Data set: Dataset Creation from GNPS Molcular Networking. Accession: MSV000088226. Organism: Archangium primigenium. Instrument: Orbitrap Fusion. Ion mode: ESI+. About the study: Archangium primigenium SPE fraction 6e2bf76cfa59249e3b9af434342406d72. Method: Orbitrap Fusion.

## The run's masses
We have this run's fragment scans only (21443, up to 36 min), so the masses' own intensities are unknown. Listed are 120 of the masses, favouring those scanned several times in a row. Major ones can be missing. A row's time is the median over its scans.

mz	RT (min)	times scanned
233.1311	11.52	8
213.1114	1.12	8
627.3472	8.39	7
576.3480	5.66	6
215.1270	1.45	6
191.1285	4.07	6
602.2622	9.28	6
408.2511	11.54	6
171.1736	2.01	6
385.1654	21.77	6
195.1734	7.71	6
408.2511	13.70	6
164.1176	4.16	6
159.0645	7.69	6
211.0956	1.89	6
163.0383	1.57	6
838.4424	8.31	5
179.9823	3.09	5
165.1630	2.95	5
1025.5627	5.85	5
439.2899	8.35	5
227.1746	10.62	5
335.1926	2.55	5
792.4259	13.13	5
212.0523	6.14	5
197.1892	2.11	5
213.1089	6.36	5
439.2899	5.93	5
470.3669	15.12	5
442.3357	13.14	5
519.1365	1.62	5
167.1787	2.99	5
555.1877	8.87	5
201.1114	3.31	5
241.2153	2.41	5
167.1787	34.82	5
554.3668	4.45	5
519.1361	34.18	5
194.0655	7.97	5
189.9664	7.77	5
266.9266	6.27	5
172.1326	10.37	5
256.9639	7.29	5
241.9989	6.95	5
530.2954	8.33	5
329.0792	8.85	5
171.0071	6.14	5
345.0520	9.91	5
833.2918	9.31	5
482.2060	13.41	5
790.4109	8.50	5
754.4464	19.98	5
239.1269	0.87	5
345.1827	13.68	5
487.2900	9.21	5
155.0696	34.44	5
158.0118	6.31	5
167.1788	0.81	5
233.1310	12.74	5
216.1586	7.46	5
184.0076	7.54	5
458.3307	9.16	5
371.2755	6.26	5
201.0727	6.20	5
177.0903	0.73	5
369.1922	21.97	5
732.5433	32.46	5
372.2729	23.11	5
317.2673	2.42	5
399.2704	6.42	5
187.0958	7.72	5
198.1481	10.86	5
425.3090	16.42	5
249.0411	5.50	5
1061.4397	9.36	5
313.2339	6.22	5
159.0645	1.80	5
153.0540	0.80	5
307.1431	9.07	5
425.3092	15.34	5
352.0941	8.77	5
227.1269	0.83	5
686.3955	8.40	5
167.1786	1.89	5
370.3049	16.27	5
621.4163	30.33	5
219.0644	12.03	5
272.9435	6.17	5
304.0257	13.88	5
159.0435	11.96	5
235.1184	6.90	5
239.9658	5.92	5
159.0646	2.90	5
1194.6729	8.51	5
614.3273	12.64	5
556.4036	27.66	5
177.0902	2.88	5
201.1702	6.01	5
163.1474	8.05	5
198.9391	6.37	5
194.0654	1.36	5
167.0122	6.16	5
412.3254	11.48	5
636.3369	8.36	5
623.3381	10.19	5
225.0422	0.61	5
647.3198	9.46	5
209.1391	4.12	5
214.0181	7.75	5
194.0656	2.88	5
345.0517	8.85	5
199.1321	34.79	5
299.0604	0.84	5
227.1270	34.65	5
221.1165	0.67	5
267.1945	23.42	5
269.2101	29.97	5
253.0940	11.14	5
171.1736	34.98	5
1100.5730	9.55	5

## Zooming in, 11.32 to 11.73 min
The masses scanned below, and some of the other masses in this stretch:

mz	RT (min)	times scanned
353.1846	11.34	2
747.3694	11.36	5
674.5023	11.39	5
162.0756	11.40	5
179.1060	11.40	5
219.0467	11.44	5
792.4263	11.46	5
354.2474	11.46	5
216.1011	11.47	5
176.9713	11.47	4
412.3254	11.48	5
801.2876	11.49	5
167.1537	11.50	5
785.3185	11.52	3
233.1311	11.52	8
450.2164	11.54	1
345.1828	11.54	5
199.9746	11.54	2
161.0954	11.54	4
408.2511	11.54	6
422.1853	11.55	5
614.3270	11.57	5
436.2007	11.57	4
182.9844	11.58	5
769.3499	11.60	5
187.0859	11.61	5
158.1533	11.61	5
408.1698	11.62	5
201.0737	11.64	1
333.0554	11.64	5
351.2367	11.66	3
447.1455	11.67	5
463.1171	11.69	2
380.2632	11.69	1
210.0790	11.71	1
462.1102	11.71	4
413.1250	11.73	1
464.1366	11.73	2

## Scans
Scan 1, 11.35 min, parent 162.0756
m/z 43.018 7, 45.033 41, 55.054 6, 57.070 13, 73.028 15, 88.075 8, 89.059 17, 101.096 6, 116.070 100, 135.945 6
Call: Composition C6H12NO4+; not identified further.
Annotated peaks: 43.018 C2H3O+; 45.033 C2H5O+; 55.054 C4H7+; 57.070 C4H9+; 73.028 C3H5O2+; 88.075 C4H10NO+; 89.059 C4H9O2+; 116.070 C5H10NO2+

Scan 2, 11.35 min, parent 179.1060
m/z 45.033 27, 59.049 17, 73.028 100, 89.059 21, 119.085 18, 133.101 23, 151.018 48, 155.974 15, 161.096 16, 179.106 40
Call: Likely formula C11H14O2 ([M+H]+, ion C11H15O2+).
Annotated peaks: 45.033 C2H5O+; 59.049 C3H7O+; 73.028 C3H5O2+; 119.085 C9H11+; 133.101 C10H13+; 161.096 C11H13O+; 179.106 C11H15O2+ (precursor)

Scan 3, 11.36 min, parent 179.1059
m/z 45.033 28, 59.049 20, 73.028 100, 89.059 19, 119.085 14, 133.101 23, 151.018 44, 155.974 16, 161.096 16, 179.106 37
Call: Likely formula C11H14O2 ([M+H]+, ion C11H15O2+).
Annotated peaks: 45.033 C2H5O+; 59.049 C3H7O+; 73.028 C3H5O2+; 119.085 C9H11+; 133.101 C10H13+; 161.096 C11H13O+; 179.106 C11H15O2+ (precursor)

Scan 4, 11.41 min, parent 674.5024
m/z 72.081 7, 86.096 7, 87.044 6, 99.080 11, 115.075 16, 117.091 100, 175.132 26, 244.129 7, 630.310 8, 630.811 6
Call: [M+NH4]+ of C33H68O12; probably PPG (11), CC(O)COC(C)COC(C)COC(C)COC(C)COC(C)COC(C)COC(C)COC(C)COC(C)COC(C)CO or a near isomer.
Structure candidates for C33H68O12 [M+NH4]+, most likely first: PPG (11), CC(O)COC(C)COC(C)COC(C)COC(C)COC(C)COC(C)COC(C)COC(C)COC(C)COC(C)CO, p=33%; something else, p=67%
Annotated peaks: 87.044 C4H7O2+; 99.080 C6H11O+; 115.075 C6H11O2+; 117.091 C6H13O2+; 175.132 C9H19O3+

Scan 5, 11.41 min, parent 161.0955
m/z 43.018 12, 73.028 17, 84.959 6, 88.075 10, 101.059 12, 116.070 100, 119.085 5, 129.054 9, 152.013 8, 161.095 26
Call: Composition C11H13O+; not identified further. Another ion of the same compound would help confirm this. Some main peaks are unassigned, so the spectrum may be mixed.

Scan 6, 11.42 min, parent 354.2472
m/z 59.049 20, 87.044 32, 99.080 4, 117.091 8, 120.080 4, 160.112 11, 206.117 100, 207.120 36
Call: Best ion formula, uncertain: C16H36NO7+. Another ion of the same compound would help confirm this.

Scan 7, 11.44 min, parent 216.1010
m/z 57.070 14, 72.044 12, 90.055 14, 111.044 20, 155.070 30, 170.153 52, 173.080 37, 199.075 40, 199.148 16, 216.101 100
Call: Likely formula C13H13NO2 ([M+H]+, ion C13H14NO2+).
Annotated peaks: 57.070 C4H9+; 72.044 C3H6NO+; 90.055 C3H8NO2+; 111.044 C6H7O2+; 199.075 C13H11O2+; 216.101 C13H14NO2+ (precursor)

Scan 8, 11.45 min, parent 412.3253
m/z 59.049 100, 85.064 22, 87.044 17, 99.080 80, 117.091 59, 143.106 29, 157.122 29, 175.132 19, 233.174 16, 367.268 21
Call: Likely formula C20H42O7 ([M+NH4]+, ion C20H46NO7+).
Annotated peaks: 59.049 C3H7O+; 85.064 C5H9O+; 87.044 C4H7O2+; 99.080 C6H11O+; 117.091 C6H13O2+; 143.106 C8H15O2+; 157.122 C9H17O2+; 175.132 C9H19O3+; 367.268 C18H39O7+

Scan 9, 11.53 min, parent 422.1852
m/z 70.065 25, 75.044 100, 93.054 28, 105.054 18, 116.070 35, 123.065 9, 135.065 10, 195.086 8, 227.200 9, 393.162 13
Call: Low-mass fragments fit 135.065 C5H11O4+, 123.065 C4H11O4+, 116.070 C5H10NO2+, 105.054 C4H9O3+, 93.054 C3H9O3+, 75.044 C3H7O2+, 70.065 C4H8N+. Commonly read as 70.065 (proline immonium), though other structures fit. Tentative formulas, best first: C14H32NO13+, score 0.50.

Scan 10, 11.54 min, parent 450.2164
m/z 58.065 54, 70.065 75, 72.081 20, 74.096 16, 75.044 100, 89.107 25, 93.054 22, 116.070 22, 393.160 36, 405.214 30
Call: Low-mass fragments fit 116.070 C5H10NO2+, 93.054 C3H9O3+, 89.107 C4H13N2+, 75.044 C3H7O2+, 74.096 C4H12N+, 72.081 C4H10N+, 70.065 C4H8N+, 58.065 C3H8N+. Commonly read as 70.065 (proline immonium), though other structures fit.

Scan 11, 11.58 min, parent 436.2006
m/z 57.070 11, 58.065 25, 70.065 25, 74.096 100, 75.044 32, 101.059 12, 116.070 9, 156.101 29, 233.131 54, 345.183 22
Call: Low-mass fragments fit 156.101 C8H14NO2+, 116.070 C5H10NO2+, 101.059 C5H9O2+, 75.044 C3H7O2+, 74.096 C4H12N+, 70.065 C4H8N+, 58.065 C3H8N+, 57.070 C4H9+. Commonly read as 70.065 (proline immonium), though other structures fit.

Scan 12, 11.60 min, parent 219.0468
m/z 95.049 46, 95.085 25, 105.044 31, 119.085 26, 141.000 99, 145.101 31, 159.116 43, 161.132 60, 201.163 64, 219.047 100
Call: C12H10O2S, seen as [M+H]+; assigned to Diphenylsulfone, O=S(=O)(c1ccccc1)c1ccccc1.

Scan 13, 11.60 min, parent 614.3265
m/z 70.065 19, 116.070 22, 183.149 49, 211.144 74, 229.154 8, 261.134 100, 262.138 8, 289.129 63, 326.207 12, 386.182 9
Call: Best ion formula, uncertain: C30H44N7O7+.
Annotated peaks: 70.065 C4H8N+; 116.070 C5H10NO2+; 183.149 C10H19N2O+; 211.144 C11H19N2O2+; 229.154 C11H21N2O3+; 261.134 C13H17N4O2+; 289.129 C14H17N4O3+

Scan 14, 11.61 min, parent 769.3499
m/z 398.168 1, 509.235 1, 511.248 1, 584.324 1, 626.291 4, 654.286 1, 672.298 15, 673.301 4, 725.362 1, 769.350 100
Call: Likely formula C39H50N6O9 ([M+Na]+, ion C39H50N6NaO9+).
Annotated peaks: 398.168 C19H25N3NaO5+; 626.291 C33H41N5NaO6+; 654.286 C34H41N5NaO7+; 725.362 C38H50N6NaO7+; 769.350 C39H50N6NaO9+ (precursor)

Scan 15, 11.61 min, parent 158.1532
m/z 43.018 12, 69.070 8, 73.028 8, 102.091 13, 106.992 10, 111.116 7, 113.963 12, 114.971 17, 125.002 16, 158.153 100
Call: Likely formula C9H19NO ([M+H]+, ion C9H20NO+).

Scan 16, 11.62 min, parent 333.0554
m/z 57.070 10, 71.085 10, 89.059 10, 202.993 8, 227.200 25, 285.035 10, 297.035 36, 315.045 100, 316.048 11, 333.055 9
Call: Losses from the precursor: H2O to 315.045, 2 H2O to 297.035. Tentative formulas, best first: C11H13N2O10+, score 0.83. The first would be C11H12N2O10 as [M+H]+. If C11H13N2O10+: peaks explained: 315.045 C11H11N2O9+, 297.035 C11H9N2O8+, 285.035 C10H9N2O8+, 202.993 C5H3N2O7+, 89.059 C4H9O2+, 57.070 C4H9+.

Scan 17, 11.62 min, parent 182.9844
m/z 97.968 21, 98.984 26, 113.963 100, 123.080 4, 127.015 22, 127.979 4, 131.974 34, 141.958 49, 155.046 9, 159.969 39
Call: Likely iron adduct ion: FeC5H7N2O2+.

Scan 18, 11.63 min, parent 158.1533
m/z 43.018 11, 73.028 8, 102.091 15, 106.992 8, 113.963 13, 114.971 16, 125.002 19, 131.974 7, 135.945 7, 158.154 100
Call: Likely formula C9H19NO ([M+H]+, ion C9H20NO+).

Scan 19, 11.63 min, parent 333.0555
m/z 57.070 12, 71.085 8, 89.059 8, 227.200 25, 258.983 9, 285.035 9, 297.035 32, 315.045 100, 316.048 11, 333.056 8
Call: Losses from the precursor: H2O to 315.045, 2 H2O to 297.035. Low-mass fragments fit 89.059 C4H9O2+, 71.085 C5H11+, 57.070 C4H9+. Tentative formulas, best first: C12H17N2O5S2+, score 0.12.

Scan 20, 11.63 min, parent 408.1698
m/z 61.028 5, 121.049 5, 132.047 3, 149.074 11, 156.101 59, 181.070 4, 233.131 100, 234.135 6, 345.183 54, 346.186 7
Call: Low-mass fragments fit 156.101 C8H14NO2+, 61.028 C2H5O2+.

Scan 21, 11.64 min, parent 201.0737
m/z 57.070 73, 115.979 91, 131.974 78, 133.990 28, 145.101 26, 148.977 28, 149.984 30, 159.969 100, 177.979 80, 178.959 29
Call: Low-mass fragments fit 57.070 C4H9+.

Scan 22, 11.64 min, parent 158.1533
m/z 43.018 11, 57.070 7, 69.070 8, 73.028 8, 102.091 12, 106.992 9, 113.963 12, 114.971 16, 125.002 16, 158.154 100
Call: Likely formula C9H19NO ([M+H]+, ion C9H20NO+).

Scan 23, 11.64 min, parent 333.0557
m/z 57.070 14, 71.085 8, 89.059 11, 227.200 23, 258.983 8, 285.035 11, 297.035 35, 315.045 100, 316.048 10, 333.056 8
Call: Losses from the precursor: H2O to 315.045, 2 H2O to 297.035. Tentative formulas, best first: C12H17N2O5S2+, score 0.53; C11H13N2O10+, score 0.35. The first would be C12H16N2O5S2 as [M+H]+. If C12H17N2O5S2+: fragment formulas: 315.045 C12H15N2O4S2+, 297.035 C12H13N2O3S2+, 285.035 C11H13N2O3S2+, 258.983 C8H7N2O4S2+, 89.059 C4H9O2+, 71.085 C5H11+, 57.070 C4H9+.

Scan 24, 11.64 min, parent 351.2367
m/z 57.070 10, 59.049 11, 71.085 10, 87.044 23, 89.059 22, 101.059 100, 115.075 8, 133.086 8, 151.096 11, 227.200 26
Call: Likely formula C17H34O7 ([M+H]+, ion C17H35O7+).
Annotated peaks: 57.070 C4H9+; 59.049 C3H7O+; 71.085 C5H11+; 87.044 C4H7O2+; 89.059 C4H9O2+; 101.059 C5H9O2+; 115.075 C6H11O2+; 133.086 C6H13O3+; 151.096 C6H15O4+; 227.200 C14H27O2+

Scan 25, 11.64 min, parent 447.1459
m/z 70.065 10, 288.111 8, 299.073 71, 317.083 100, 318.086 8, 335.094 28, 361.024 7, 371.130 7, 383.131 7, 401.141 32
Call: Losses from the precursor: CH2O2 to 401.141. Low-mass fragments fit 70.065 C4H8N+.

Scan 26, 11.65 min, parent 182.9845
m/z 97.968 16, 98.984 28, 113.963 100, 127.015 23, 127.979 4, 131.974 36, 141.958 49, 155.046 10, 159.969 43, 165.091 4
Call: Likely iron adduct ion: FeC5H7N2O2+.

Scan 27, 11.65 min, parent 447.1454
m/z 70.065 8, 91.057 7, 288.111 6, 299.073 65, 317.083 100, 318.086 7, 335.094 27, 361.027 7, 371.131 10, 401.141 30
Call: Losses from the precursor: CH2O2 to 401.141. Low-mass fragments fit 70.065 C4H8N+.

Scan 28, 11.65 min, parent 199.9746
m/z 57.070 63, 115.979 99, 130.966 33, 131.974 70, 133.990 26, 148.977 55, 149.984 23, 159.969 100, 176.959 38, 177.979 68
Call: Reads as inorganic or metal-containing ion.

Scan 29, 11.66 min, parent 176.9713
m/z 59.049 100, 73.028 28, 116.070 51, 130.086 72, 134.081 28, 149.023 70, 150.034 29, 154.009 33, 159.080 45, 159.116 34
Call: No confident match or formula.

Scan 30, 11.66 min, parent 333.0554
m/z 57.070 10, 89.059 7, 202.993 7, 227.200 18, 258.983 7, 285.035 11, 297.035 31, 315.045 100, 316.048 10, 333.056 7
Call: Precursor ion composition C11H13N2O10+; no structure assigned.
Annotated peaks: 57.070 C4H9+; 89.059 C4H9O2+; 202.993 C5H3N2O7+; 285.035 C10H9N2O8+; 297.035 C11H9N2O8+; 315.045 C11H11N2O9+; 333.056 C11H13N2O10+ (precursor)

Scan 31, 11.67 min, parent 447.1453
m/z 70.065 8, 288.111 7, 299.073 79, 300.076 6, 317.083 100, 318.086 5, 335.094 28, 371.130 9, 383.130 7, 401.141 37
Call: Losses from the precursor: CH2O2 to 401.141. Low-mass fragments fit 70.065 C4H8N+.

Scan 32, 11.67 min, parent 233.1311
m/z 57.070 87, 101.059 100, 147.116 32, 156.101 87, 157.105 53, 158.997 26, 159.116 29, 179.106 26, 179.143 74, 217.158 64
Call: Best ion formula, uncertain: C10H21N2O2S+. A better scan would help confirm this.

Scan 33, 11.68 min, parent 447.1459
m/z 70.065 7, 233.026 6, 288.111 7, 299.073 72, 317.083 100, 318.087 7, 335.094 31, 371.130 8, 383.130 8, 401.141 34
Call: Losses from the precursor: CH2O2 to 401.141. Low-mass fragments fit 70.065 C4H8N+.

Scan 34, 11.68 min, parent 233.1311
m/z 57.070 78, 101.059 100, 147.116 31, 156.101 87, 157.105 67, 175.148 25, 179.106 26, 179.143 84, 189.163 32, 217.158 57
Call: Best ion formula, uncertain: C10H21N2O2S+. A better scan would help confirm this.

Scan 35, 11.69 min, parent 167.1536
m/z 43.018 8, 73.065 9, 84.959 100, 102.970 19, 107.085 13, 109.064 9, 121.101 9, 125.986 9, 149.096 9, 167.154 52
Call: Best ion formula, uncertain: C10H19N2+. The call may need more than this one scan. Some main peaks are unassigned, so the spectrum may be mixed.

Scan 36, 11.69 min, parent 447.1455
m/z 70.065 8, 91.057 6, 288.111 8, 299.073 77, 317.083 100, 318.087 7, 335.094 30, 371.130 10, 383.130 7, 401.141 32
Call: Losses from the precursor: CH2O2 to 401.141. Low-mass fragments fit 70.065 C4H8N+.

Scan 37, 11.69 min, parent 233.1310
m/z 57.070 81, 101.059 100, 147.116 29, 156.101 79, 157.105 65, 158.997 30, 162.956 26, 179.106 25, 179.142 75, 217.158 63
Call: Best ion formula, uncertain: C10H21N2O2S+. A better scan would help confirm this.

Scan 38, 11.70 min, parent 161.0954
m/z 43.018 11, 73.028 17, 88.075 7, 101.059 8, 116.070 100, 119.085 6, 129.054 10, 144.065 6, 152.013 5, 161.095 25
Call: Composition C11H13O+; not identified further. Possibly formed in the source. Some main peaks are unassigned, so the spectrum may be mixed.

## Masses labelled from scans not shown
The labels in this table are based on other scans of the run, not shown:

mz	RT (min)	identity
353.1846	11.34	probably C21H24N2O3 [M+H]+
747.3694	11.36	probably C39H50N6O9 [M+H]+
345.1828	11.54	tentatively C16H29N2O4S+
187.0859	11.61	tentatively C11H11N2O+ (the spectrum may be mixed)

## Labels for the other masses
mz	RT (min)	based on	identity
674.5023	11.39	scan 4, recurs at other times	likely PPG (11) or an isomer, C33H68O12 [M+NH4]+, usually a lab contaminant (perhaps background, or a peak's tail)
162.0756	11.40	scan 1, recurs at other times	C6H12NO4+ (perhaps background, or a peak's tail)
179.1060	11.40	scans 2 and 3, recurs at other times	probably C11H14O2 [M+H]+ (perhaps background, or a peak's tail)
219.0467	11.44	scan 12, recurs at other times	likely Diphenylsulfone, C12H10O2S [M+H]+, usually a lab contaminant (perhaps background, or a peak's tail)
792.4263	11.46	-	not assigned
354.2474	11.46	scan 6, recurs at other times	tentatively C16H36NO7+ (perhaps background, or a peak's tail)
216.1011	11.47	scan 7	probably C13H13NO2 [M+H]+
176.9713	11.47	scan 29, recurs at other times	not assigned (perhaps background, or a peak's tail)
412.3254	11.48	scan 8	probably C20H42O7 [M+NH4]+
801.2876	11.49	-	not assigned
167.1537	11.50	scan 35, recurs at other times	tentatively C10H19N2+ (the spectrum may be mixed) (perhaps background, or a peak's tail)
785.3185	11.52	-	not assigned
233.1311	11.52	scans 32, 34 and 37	tentatively C10H21N2O2S+
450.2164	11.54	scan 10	not assigned
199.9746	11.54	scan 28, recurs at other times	probably an inorganic or metal-containing ion (perhaps background, or a peak's tail)
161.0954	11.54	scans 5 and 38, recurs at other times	probably C11H13O+ (the spectrum may be mixed) (perhaps background, or a peak's tail)
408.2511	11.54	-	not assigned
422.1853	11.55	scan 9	not assigned
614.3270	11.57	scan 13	tentatively C30H44N7O7+
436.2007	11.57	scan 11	not assigned
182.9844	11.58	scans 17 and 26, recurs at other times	probably an iron adduct ion (perhaps background, or a peak's tail)
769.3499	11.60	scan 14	probably C39H50N6O9 [M+Na]+
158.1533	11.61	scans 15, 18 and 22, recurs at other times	probably C9H19NO [M+H]+ (perhaps background, or a peak's tail)
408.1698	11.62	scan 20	not assigned
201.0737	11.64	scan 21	not assigned
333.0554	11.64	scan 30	C11H13N2O10+
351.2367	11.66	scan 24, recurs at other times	probably C17H34O7 [M+H]+ (perhaps background, or a peak's tail)
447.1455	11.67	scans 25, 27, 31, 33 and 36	not assigned
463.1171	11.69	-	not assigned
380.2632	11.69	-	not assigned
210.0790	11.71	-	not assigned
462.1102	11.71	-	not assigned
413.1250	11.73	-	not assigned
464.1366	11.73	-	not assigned